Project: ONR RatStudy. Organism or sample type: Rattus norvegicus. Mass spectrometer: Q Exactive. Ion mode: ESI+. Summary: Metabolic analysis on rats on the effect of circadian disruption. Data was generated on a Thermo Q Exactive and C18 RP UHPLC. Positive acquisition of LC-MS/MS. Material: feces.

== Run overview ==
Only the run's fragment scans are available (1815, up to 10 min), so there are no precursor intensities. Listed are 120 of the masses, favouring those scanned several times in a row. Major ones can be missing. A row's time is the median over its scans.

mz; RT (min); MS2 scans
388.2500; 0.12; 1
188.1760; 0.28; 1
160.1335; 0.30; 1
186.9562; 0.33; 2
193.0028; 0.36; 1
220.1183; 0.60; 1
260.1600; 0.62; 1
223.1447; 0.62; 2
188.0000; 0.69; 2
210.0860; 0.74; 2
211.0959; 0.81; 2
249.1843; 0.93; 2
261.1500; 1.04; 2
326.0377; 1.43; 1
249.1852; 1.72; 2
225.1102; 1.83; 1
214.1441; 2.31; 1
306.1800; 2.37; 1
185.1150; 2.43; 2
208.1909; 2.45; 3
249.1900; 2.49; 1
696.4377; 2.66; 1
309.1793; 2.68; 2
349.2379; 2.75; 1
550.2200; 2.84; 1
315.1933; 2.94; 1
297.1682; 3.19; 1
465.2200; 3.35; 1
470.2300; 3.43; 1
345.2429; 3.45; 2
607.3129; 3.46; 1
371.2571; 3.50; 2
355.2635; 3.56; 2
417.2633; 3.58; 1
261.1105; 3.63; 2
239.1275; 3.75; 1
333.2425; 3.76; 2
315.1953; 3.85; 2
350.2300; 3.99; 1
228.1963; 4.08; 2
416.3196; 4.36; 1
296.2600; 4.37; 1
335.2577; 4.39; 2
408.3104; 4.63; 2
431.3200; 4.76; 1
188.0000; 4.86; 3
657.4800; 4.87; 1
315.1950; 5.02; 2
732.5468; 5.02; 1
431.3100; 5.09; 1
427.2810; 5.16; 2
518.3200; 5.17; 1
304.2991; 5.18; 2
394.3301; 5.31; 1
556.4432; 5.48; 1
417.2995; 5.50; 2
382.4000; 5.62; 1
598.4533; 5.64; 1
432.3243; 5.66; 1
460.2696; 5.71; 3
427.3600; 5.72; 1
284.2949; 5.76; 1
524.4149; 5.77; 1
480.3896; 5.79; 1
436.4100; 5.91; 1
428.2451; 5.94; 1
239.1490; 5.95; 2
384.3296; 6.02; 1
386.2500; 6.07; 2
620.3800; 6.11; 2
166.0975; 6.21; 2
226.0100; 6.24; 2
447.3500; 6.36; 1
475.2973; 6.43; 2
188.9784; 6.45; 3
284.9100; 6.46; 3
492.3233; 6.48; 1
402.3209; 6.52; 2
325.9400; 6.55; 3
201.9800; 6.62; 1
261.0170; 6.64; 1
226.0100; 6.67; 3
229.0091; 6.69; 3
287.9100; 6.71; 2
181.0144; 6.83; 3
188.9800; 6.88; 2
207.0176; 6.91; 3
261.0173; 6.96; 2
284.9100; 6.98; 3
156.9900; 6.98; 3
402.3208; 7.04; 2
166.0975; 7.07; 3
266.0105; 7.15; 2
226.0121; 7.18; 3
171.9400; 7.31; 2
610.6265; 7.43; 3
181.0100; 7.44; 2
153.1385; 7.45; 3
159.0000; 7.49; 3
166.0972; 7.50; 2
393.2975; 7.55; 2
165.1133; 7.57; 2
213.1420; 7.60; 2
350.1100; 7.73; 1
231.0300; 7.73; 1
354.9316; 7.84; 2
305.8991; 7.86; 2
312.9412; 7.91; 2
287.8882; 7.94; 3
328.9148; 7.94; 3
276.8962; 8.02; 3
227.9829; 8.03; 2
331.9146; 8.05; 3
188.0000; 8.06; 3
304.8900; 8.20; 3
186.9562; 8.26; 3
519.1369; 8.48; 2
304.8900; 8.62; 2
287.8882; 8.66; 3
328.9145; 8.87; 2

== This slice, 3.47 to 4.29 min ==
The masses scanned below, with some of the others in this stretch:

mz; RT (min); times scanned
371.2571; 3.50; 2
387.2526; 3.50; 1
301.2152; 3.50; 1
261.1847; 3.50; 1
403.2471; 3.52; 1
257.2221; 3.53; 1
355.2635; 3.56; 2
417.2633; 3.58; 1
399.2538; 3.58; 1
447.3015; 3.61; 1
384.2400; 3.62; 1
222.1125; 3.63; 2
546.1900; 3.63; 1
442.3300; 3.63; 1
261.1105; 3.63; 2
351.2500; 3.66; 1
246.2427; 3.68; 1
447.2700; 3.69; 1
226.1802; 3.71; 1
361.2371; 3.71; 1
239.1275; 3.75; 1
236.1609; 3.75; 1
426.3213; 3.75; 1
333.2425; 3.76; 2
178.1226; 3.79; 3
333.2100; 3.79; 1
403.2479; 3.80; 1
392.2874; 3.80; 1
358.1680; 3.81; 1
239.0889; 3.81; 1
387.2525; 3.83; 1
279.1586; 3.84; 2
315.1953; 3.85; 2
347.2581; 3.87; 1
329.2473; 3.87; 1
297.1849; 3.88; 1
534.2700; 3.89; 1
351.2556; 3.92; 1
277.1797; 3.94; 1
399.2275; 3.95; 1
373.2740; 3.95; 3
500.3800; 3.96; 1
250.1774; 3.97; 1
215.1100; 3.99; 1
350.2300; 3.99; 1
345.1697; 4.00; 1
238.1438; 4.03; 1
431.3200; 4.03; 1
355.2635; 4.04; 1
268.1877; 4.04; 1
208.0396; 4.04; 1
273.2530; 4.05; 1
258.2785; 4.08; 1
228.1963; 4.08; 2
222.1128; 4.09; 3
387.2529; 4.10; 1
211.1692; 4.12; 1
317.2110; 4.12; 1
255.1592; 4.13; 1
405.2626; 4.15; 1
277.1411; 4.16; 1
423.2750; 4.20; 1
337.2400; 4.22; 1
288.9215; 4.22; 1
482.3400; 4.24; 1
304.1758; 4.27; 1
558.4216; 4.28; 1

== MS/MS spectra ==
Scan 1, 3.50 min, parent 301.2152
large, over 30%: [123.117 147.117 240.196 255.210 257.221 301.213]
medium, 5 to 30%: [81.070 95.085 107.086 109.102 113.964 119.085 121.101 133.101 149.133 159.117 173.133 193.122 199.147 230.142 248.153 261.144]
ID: Precursor loses CH2O2 to 255.210. Fragments with one fitting formula: 173.133 C13H17+, 159.117 C12H15+, 149.133 C11H17+, 147.117 C11H15+, 133.101 C10H13+, 123.117 C9H15+, 121.101 C9H13+, 119.085 C9H11+, 109.102 C8H13+, 107.086 C8H11+, 95.085 C7H11+, 81.070 C6H9+. Formula: undetermined. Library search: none.

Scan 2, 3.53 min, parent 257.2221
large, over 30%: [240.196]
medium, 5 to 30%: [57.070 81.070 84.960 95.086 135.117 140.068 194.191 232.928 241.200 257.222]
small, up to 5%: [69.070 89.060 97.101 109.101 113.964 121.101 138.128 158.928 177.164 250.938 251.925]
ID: Ion C14H29N2O2+, likely [M+H]+ of C14H28N2O2; structure open. Confidence 0.75. Likely class: Fatty Acyls.
Candidates, with the chance of each:
  tetradecanediamide, NC(=O)CCCCCCCCCCCCC(N)=O as [M+H]+, p=0.44
  13-cyanotridecanoic acid, N#CCCCCCCCCCCCCC(=O)O as [M+NH4]+, p=0.07
  none of these, p=0.49
Fragment ions:
  57.070: C4H9+
  69.070: C5H9+
  81.070: C6H9+
  95.086: C7H11+
  121.101: C9H13+
  135.117: C10H15+
  177.164: C13H21+
  194.191: C13H24N+
  240.196: C14H26NO2+
  257.222: precursor

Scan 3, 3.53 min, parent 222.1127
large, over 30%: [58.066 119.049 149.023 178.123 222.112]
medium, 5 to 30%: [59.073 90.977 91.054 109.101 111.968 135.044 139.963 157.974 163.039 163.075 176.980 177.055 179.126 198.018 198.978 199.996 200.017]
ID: The ion is C12H16NO3+. Confidence 1.00.
Candidates for C12H16NO3 [M]+, with the chance of each:
  C[N+](C)(C)CC(=O)c1ccc(C(=O)O)cc1 (in silico), p=0.09
  C[N+](C)(C)C(C(=O)O)C(=O)c1ccccc1 (in silico), p=0.07
  none of these, p=0.84
Fragment ions:
  58.066: C3H8N+
  91.054: C7H7+
  109.101: C8H13+
  119.049: C8H7O+
  135.044: C8H7O2+
  149.023: C8H5O3+
  163.039: C9H7O3+
  163.075: C10H11O2+
  177.055: C10H9O3+
  178.123: C11H16NO+
  222.112: precursor

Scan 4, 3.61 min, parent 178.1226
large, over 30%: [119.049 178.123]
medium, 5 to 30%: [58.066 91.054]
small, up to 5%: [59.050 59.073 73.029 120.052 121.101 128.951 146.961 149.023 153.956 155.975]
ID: The ion is C11H16NO+. Confidence 1.00.
Candidates for C11H16NO [M]+, with the chance of each:
  (3-formylphenyl)methyl-trimethylazanium, C[N+](C)(C)Cc1cccc(C=O)c1, p=0.30
  (2-formylphenyl)methyl-trimethylazanium, C[N+](C)(C)Cc1ccccc1C=O, p=0.27
  trimethyl(phenacyl)azanium, C[N+](C)(C)CC(=O)c1ccccc1, p=0.16
  (4-formylphenyl)methyl-trimethylazanium, C[N+](C)(C)Cc1ccc(C=O)cc1, p=0.04
  none of these, p=0.23
Fragment ions:
  58.066: C3H8N+
  59.050: C3H7O+
  91.054: C7H7+
  119.049: C8H7O+
  178.123: precursor

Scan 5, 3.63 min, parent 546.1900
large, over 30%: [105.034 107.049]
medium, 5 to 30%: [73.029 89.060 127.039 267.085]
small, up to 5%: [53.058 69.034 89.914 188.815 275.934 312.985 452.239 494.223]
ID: Fragments with one fitting formula: 89.060 C4H9O2+, 73.029 C3H5O2+. Often a marker: 89.060 (polyethylene glycol unit); isomers are possible. Formula: undetermined. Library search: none.

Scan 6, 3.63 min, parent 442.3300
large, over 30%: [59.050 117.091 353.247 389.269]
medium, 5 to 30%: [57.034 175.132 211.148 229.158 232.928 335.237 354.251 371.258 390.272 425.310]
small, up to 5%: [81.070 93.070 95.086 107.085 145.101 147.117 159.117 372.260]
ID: Fragments with one fitting formula: 59.050 C3H7O+, 57.034 C3H5O+. Ranked ion formulas (unconfirmed): C28H44NO3+, score 0.29; C21H49NO6P+, score 0.22. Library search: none.

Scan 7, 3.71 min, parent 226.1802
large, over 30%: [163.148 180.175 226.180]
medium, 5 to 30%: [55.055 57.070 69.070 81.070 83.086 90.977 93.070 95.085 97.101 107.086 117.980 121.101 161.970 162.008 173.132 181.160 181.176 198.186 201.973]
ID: The ion is C13H24NO2+. Confidence 1.00.
Fragment ions:
  55.055: C4H7+
  57.070: C4H9+
  69.070: C5H9+
  81.070: C6H9+
  83.086: C6H11+
  93.070: C7H9+
  95.085: C7H11+
  97.101: C7H13+
  107.086: C8H11+
  121.101: C9H13+
  163.148: C12H19+
  173.132: C13H17+
  180.175: C12H22N+
  181.160: C12H21O+
  198.186: C12H24NO+
  226.180: precursor

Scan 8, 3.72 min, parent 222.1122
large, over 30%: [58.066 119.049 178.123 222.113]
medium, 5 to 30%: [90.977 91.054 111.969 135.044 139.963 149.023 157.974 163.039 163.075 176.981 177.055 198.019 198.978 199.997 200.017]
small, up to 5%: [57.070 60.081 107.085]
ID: The ion is C12H16NO3+. Confidence 1.00.
Candidates for C12H16NO3 [M]+, with the chance of each:
  C[N+](C)(C)CC(=O)c1ccc(C(=O)O)cc1 (in silico), p=0.09
  C[N+](C)(C)C(C(=O)O)C(=O)c1ccccc1 (in silico), p=0.07
  none of these, p=0.84
Fragment ions:
  57.070: C4H9+
  58.066: C3H8N+
  60.081: C3H10N+
  91.054: C7H7+
  107.085: C8H11+
  119.049: C8H7O+
  135.044: C8H7O2+
  149.023: C8H5O3+
  163.039: C9H7O3+
  163.075: C10H11O2+
  177.055: C10H9O3+
  178.123: C11H16NO+
  222.113: precursor

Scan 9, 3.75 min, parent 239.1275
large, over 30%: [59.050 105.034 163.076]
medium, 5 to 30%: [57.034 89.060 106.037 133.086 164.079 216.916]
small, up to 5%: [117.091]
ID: Ion C13H19O4+, likely [M+H]+ of C13H18O4; structure open. Confidence 0.97.
Candidates for C13H18O4 [M+H]+, with the chance of each:
  2-[2-(2-methoxyethoxy)ethoxy]-1-phenylethanone, COCCOCCOCC(=O)c1ccccc1, p=0.14
  1-(2-hydroxypropoxy)propan-2-yl benzoate, CC(O)COCC(C)OC(=O)c1ccccc1, p=0.09
  none of these, p=0.77
Fragment ions:
  57.034: C3H5O+
  59.050: C3H7O+
  89.060: C4H9O2+
  105.034: C7H5O+
  133.086: C6H13O3+
  163.076: C10H11O2+

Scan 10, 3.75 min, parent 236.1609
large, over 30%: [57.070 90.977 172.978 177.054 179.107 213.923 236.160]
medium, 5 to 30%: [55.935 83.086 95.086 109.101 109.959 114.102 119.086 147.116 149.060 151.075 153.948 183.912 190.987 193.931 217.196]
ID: Fragments with one fitting formula: 109.101 C8H13+, 95.086 C7H11+, 83.086 C6H11+, 57.070 C4H9+. Formula: undetermined. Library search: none.

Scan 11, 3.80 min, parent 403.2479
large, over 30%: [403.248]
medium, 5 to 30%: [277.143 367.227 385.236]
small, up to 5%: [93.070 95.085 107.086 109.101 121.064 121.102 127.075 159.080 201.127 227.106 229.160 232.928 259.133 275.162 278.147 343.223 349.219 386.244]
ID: Best ion formula, uncertain: C24H35O5+. Confidence 0.51.
Fragment ions:
  93.070: C7H9+
  95.085: C7H11+
  107.086: C8H11+
  109.101: C8H13+
  121.064: C8H9O+
  121.102: C9H13+
  127.075: C7H11O2+
  159.080: C11H11O+
  201.127: C14H17O+
  227.106: C15H15O2+
  259.133: C16H19O3+
  277.143: C16H21O4+
  367.227: C24H31O3+
  385.236: C24H33O4+
  386.244: C24H34O4+•
  403.248: precursor

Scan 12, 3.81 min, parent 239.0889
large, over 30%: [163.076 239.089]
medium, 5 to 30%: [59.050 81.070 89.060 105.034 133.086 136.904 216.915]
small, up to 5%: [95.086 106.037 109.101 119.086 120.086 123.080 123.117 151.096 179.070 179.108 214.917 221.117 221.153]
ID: The ion is C10H16NaO5+. Another ion of the same compound would help confirm this. Confidence 0.92.
Fragment ions:
  59.050: C3H7O+
  81.070: C6H9+
  89.060: C4H9O2+
  95.086: C7H11+
  105.034: C7H5O+
  109.101: C8H13+
  119.086: C9H11+
  123.080: C8H11O+
  133.086: C6H13O3+
  151.096: C6H15O4+
  163.076: C10H11O2+
  179.070: C10H11O3+
  239.089: precursor

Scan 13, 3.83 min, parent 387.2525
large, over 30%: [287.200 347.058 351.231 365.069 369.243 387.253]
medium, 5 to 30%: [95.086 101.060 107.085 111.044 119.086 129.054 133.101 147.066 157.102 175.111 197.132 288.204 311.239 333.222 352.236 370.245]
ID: The ion is C24H35O4+. Confidence 1.00.
Fragment ions:
  95.086: C7H11+
  101.060: C5H9O2+
  107.085: C8H11+
  111.044: C6H7O2+
  119.086: C9H11+
  129.054: C6H9O3+
  133.101: C10H13+
  147.066: C6H11O4+
  157.102: C12H13+
  175.111: C12H15O+
  197.132: C15H17+
  287.200: C19H27O2+
  333.222: C24H29O+
  351.231: C24H31O2+
  369.243: C24H33O3+
  387.253: precursor

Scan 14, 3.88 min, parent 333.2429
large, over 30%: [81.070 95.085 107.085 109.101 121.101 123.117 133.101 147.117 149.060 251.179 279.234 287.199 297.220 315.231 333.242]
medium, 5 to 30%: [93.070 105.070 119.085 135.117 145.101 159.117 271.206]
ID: The ion is C21H33O3+. Confidence 1.00.
Fragment ions:
  81.070: C6H9+
  93.070: C7H9+
  95.085: C7H11+
  105.070: C8H9+
  107.085: C8H11+
  109.101: C8H13+
  119.085: C9H11+
  121.101: C9H13+
  123.117: C9H15+
  133.101: C10H13+
  135.117: C10H15+
  145.101: C11H13+
  147.117: C11H15+
  149.060: C9H9O2+
  159.117: C12H15+
  251.179: C19H23+
  271.206: C19H27O+
  279.234: C18H31O2+
  287.199: C19H27O2+
  297.220: C21H29O+
  315.231: C21H31O2+
  333.242: precursor

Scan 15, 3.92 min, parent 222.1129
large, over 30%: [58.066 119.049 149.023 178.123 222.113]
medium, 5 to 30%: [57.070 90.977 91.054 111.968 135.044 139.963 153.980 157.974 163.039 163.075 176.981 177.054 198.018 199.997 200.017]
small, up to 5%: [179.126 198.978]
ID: The ion is C12H16NO3+. Confidence 0.99.
Fragment ions:
  57.070: C4H9+
  58.066: C3H8N+
  91.054: C7H7+
  119.049: C8H7O+
  135.044: C8H7O2+
  149.023: C8H5O3+
  163.039: C9H7O3+
  163.075: C10H11O2+
  177.054: C10H9O3+
  178.123: C11H16NO+
  222.113: precursor

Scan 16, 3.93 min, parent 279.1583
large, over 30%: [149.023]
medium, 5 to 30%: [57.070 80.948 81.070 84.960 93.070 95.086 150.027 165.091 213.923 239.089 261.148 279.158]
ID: Ion C16H23O4+, likely [M+H]+ of C16H22O4; structure open. Confidence 0.95.
Fragment ions:
  57.070: C4H9+
  81.070: C6H9+
  93.070: C7H9+
  95.086: C7H11+
  149.023: C8H5O3+
  165.091: C10H13O2+
  261.148: C16H21O3+
  279.158: precursor

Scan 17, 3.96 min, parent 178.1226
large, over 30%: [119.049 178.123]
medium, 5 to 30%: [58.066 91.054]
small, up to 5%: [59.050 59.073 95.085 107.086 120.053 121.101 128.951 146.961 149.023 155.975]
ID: The ion is C11H16NO+. Confidence 1.00.
Candidates for C11H16NO [M]+, with the chance of each:
  (3-formylphenyl)methyl-trimethylazanium, C[N+](C)(C)Cc1cccc(C=O)c1, p=0.15
  (2-formylphenyl)methyl-trimethylazanium, C[N+](C)(C)Cc1ccccc1C=O, p=0.15
  trimethyl(phenacyl)azanium, C[N+](C)(C)CC(=O)c1ccccc1, p=0.15
  (4-formylphenyl)methyl-trimethylazanium, C[N+](C)(C)Cc1ccc(C=O)cc1, p=0.04
  none of these, p=0.51
Fragment ions:
  58.066: C3H8N+
  59.050: C3H7O+
  91.054: C7H7+
  95.085: C7H11+
  119.049: C8H7O+
  121.101: C9H13+
  178.123: precursor

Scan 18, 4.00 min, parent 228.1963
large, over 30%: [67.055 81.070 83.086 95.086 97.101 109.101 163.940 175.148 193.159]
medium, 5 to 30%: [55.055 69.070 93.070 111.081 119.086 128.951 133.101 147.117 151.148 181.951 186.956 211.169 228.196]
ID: The ion is C13H26NO2+. Confidence 1.00.
Fragment ions:
  55.055: C4H7+
  67.055: C5H7+
  69.070: C5H9+
  81.070: C6H9+
  83.086: C6H11+
  93.070: C7H9+
  95.086: C7H11+
  97.101: C7H13+
  109.101: C8H13+
  111.081: C7H11O+
  119.086: C9H11+
  133.101: C10H13+
  147.117: C11H15+
  151.148: C11H19+
  175.148: C13H19+
  193.159: C13H21O+
  211.169: C13H23O2+
  228.196: precursor

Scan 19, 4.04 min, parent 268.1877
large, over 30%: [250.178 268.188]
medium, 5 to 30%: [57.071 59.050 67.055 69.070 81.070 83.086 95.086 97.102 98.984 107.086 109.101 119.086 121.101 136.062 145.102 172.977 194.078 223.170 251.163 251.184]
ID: Precursor loses H2O to 250.178. Fragments with one fitting formula: 97.102 C7H13+, 83.086 C6H11+, 69.070 C5H9+, 67.055 C5H7+, 59.050 C3H7O+, 57.071 C4H9+. Formula: undetermined. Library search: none.

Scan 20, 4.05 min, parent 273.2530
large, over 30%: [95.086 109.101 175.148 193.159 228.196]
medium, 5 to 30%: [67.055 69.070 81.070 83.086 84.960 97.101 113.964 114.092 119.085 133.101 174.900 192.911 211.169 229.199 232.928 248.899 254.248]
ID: Precursor loses C2H7N to 228.196. Fragments with one fitting formula: 97.101 C7H13+, 83.086 C6H11+, 69.070 C5H9+, 67.055 C5H7+. Formula: undetermined. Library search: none.

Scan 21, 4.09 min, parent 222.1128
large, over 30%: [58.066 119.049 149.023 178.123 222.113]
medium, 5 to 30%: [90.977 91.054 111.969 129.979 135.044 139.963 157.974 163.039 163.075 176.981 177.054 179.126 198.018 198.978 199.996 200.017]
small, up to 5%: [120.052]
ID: The ion is C12H16NO3+. Confidence 1.00.
Candidates for C12H16NO3 [M]+, with the chance of each:
  C[N+](C)(C)CC(=O)c1ccc(C(=O)O)cc1 (in silico), p=0.09
  C[N+](C)(C)C(C(=O)O)C(=O)c1ccccc1 (in silico), p=0.07
  none of these, p=0.84
Fragment ions:
  58.066: C3H8N+
  91.054: C7H7+
  119.049: C8H7O+
  135.044: C8H7O2+
  149.023: C8H5O3+
  163.039: C9H7O3+
  163.075: C10H11O2+
  177.054: C10H9O3+
  178.123: C11H16NO+
  222.113: precursor

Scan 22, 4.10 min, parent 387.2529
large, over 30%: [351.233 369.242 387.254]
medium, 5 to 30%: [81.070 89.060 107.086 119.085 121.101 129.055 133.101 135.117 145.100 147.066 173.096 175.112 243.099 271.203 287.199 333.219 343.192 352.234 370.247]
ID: The ion is C24H35O4+. Confidence 0.98.
Fragment ions:
  81.070: C6H9+
  107.086: C8H11+
  119.085: C9H11+
  121.101: C9H13+
  129.055: C6H9O3+
  133.101: C10H13+
  135.117: C10H15+
  145.100: C11H13+
  147.066: C6H11O4+
  173.096: C12H13O+
  175.112: C12H15O+
  287.199: C19H27O2+
  333.219: C24H29O+
  343.192: C21H27O4+
  351.233: C24H31O2+
  369.242: C24H33O3+
  387.254: precursor

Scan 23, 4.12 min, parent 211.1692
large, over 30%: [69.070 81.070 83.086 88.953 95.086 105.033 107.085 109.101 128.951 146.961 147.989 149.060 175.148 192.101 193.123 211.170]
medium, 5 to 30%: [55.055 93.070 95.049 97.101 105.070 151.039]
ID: The ion is C13H23O2+.

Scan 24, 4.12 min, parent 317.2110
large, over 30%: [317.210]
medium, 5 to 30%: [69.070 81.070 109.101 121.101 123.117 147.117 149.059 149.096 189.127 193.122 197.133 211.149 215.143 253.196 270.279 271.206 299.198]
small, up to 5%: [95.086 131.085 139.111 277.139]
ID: The ion is C20H29O3+. Confidence 1.00.
Fragment ions:
  69.070: C5H9+
  81.070: C6H9+
  95.086: C7H11+
  109.101: C8H13+
  121.101: C9H13+
  123.117: C9H15+
  131.085: C10H11+
  139.111: C9H15O+
  147.117: C11H15+
  149.059: C9H9O2+
  149.096: C10H13O+
  189.127: C13H17O+
  193.122: C12H17O2+
  197.133: C15H17+
  211.149: C16H19+
  215.143: C15H19O+
  253.196: C19H25+
  271.206: C19H27O+
  317.210: precursor

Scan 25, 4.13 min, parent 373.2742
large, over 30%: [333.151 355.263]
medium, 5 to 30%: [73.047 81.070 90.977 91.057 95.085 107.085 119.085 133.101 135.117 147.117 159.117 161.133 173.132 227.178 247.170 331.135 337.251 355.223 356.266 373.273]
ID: The ion is C24H37O3+. Confidence 1.00. Likely class: Steroids and steroid derivatives.
Candidates, with the chance of each:
  Muricholic acid, CC(CCC(=O)O)C1CCC2C3C(O)C(O)C4CC(O)CCC4(C)C3CCC12C as [M+H-2H2O]+, p=0.07
  3a,7k-chenodeoxy-cholic-acid, CC(CCC(=O)O)C1CCC2C3C(=O)CC4CC(O)CCC4(C)C3CCC12C as [M+H-H2O]+, p=0.04
  none of these, p=0.89
Fragment ions:
  81.070: C6H9+
  95.085: C7H11+
  107.085: C8H11+
  119.085: C9H11+
  133.101: C10H13+
  135.117: C10H15+
  147.117: C11H15+
  159.117: C12H15+
  161.133: C12H17+
  173.132: C13H17+
  227.178: C17H23+
  247.170: C16H23O2+
  337.251: C24H33O+
  355.263: C24H35O2+
  373.273: precursor

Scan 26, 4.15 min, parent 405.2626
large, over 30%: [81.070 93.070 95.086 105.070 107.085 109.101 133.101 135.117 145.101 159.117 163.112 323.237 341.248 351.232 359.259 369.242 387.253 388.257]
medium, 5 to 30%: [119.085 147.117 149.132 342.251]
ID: Level 3: related to the [M+H]+ ion of Digitoxigenin, CC12CCC(O)CC1CCC1C2CCC2(C)C(C3=CC(=O)OC3)CCC12O, with +CH2O (+30.0106 Da). 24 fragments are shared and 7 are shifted. That gives C24H36O5 ([M+H]+). Treat the relationship as a lead only.
Fragment ions:
  81.070: C6H9+
  93.070: C7H9+
  95.086: C7H11+
  105.070: C8H9+
  107.085: C8H11+
  109.101: C8H13+
  119.085: C9H11+
  133.101: C10H13+
  135.117: C10H15+
  145.101: C11H13+
  147.117: C11H15+
  149.132: C11H17+
  159.117: C12H15+
  163.112: C11H15O+
  323.237: C23H31O+
  351.232: C24H31O2+
  369.242: C24H33O3+
  387.253: C24H35O4+

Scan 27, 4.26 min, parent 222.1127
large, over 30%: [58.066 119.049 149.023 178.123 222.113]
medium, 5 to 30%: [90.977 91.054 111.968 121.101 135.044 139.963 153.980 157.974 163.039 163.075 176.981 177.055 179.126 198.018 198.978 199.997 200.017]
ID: The ion is C12H16NO3+. Confidence 1.00.
Candidates for C12H16NO3 [M]+, with the chance of each:
  C[N+](C)(C)CC(=O)c1ccc(C(=O)O)cc1 (in silico), p=0.09
  C[N+](C)(C)C(C(=O)O)C(=O)c1ccccc1 (in silico), p=0.07
  none of these, p=0.84
Fragment ions:
  58.066: C3H8N+
  91.054: C7H7+
  119.049: C8H7O+
  121.101: C9H13+
  135.044: C8H7O2+
  149.023: C8H5O3+
  163.039: C9H7O3+
  163.075: C10H11O2+
  177.055: C10H9O3+
  178.123: C11H16NO+
  222.113: precursor

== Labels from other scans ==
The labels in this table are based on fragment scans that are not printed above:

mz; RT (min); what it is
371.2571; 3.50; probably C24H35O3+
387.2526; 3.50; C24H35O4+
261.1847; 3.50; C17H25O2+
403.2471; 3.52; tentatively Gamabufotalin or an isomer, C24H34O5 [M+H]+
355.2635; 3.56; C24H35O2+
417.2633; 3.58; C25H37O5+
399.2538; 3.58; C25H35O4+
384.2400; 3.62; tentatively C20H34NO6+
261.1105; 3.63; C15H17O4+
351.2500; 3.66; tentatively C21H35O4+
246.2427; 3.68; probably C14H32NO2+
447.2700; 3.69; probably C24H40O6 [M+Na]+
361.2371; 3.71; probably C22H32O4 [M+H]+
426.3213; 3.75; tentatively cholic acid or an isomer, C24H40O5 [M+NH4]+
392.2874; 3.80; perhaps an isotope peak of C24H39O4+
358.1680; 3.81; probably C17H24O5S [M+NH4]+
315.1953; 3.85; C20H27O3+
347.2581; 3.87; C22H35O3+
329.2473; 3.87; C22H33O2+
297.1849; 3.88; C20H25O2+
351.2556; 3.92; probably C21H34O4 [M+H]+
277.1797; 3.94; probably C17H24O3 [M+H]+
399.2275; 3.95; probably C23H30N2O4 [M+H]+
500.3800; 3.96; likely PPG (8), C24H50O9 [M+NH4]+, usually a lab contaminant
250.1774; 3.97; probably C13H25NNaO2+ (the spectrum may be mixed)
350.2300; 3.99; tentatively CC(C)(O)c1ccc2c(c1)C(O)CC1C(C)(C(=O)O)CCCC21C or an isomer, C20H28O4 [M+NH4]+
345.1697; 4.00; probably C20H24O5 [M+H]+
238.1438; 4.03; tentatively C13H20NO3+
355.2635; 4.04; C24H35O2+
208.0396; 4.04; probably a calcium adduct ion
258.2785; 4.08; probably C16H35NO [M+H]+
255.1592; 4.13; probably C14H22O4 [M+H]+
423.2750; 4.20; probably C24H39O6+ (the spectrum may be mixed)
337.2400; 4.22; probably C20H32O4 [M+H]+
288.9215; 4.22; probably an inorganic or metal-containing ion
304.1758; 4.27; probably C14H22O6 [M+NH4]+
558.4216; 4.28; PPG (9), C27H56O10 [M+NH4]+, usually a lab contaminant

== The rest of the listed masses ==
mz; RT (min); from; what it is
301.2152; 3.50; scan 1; unknown
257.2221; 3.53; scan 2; probably C14H28N2O2 [M+H]+
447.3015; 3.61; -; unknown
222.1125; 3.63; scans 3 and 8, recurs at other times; C12H16NO3+ (perhaps background, or a peak's tail)
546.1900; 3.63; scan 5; unknown
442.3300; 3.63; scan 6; unknown
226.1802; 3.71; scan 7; C13H24NO2+
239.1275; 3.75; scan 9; probably C13H18O4 [M+H]+
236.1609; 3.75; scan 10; unknown
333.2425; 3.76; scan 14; C21H33O3+
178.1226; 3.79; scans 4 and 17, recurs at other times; C11H16NO+ (perhaps background, or a peak's tail)
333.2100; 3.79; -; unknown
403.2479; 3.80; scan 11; tentatively C24H35O5+
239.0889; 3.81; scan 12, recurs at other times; probably C10H16NaO5+ (perhaps background, or a peak's tail)
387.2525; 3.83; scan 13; C24H35O4+
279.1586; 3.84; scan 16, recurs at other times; probably C16H22O4 [M+H]+ (perhaps background, or a peak's tail)
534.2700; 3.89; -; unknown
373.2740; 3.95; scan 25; C24H37O3+
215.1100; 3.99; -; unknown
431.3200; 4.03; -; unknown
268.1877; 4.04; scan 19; unknown
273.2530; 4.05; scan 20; unknown
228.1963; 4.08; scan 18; C13H26NO2+
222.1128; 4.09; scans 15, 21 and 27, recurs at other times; C12H16NO3+ (perhaps background, or a peak's tail)
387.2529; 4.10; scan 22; C24H35O4+
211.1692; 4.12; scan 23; probably C13H23O2+
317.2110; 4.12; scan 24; C20H29O3+
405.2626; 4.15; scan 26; probably C24H36O5 [M+H]+
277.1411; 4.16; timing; probably [M+Na]+ of the molecule that gives 255.1592 (C14H22O4)
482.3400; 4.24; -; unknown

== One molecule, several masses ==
- At 4.13 min, 2 masses probably come from one molecule, C14H22O4: 255.1592 [M+H]+ and 277.1411 [M+Na]+.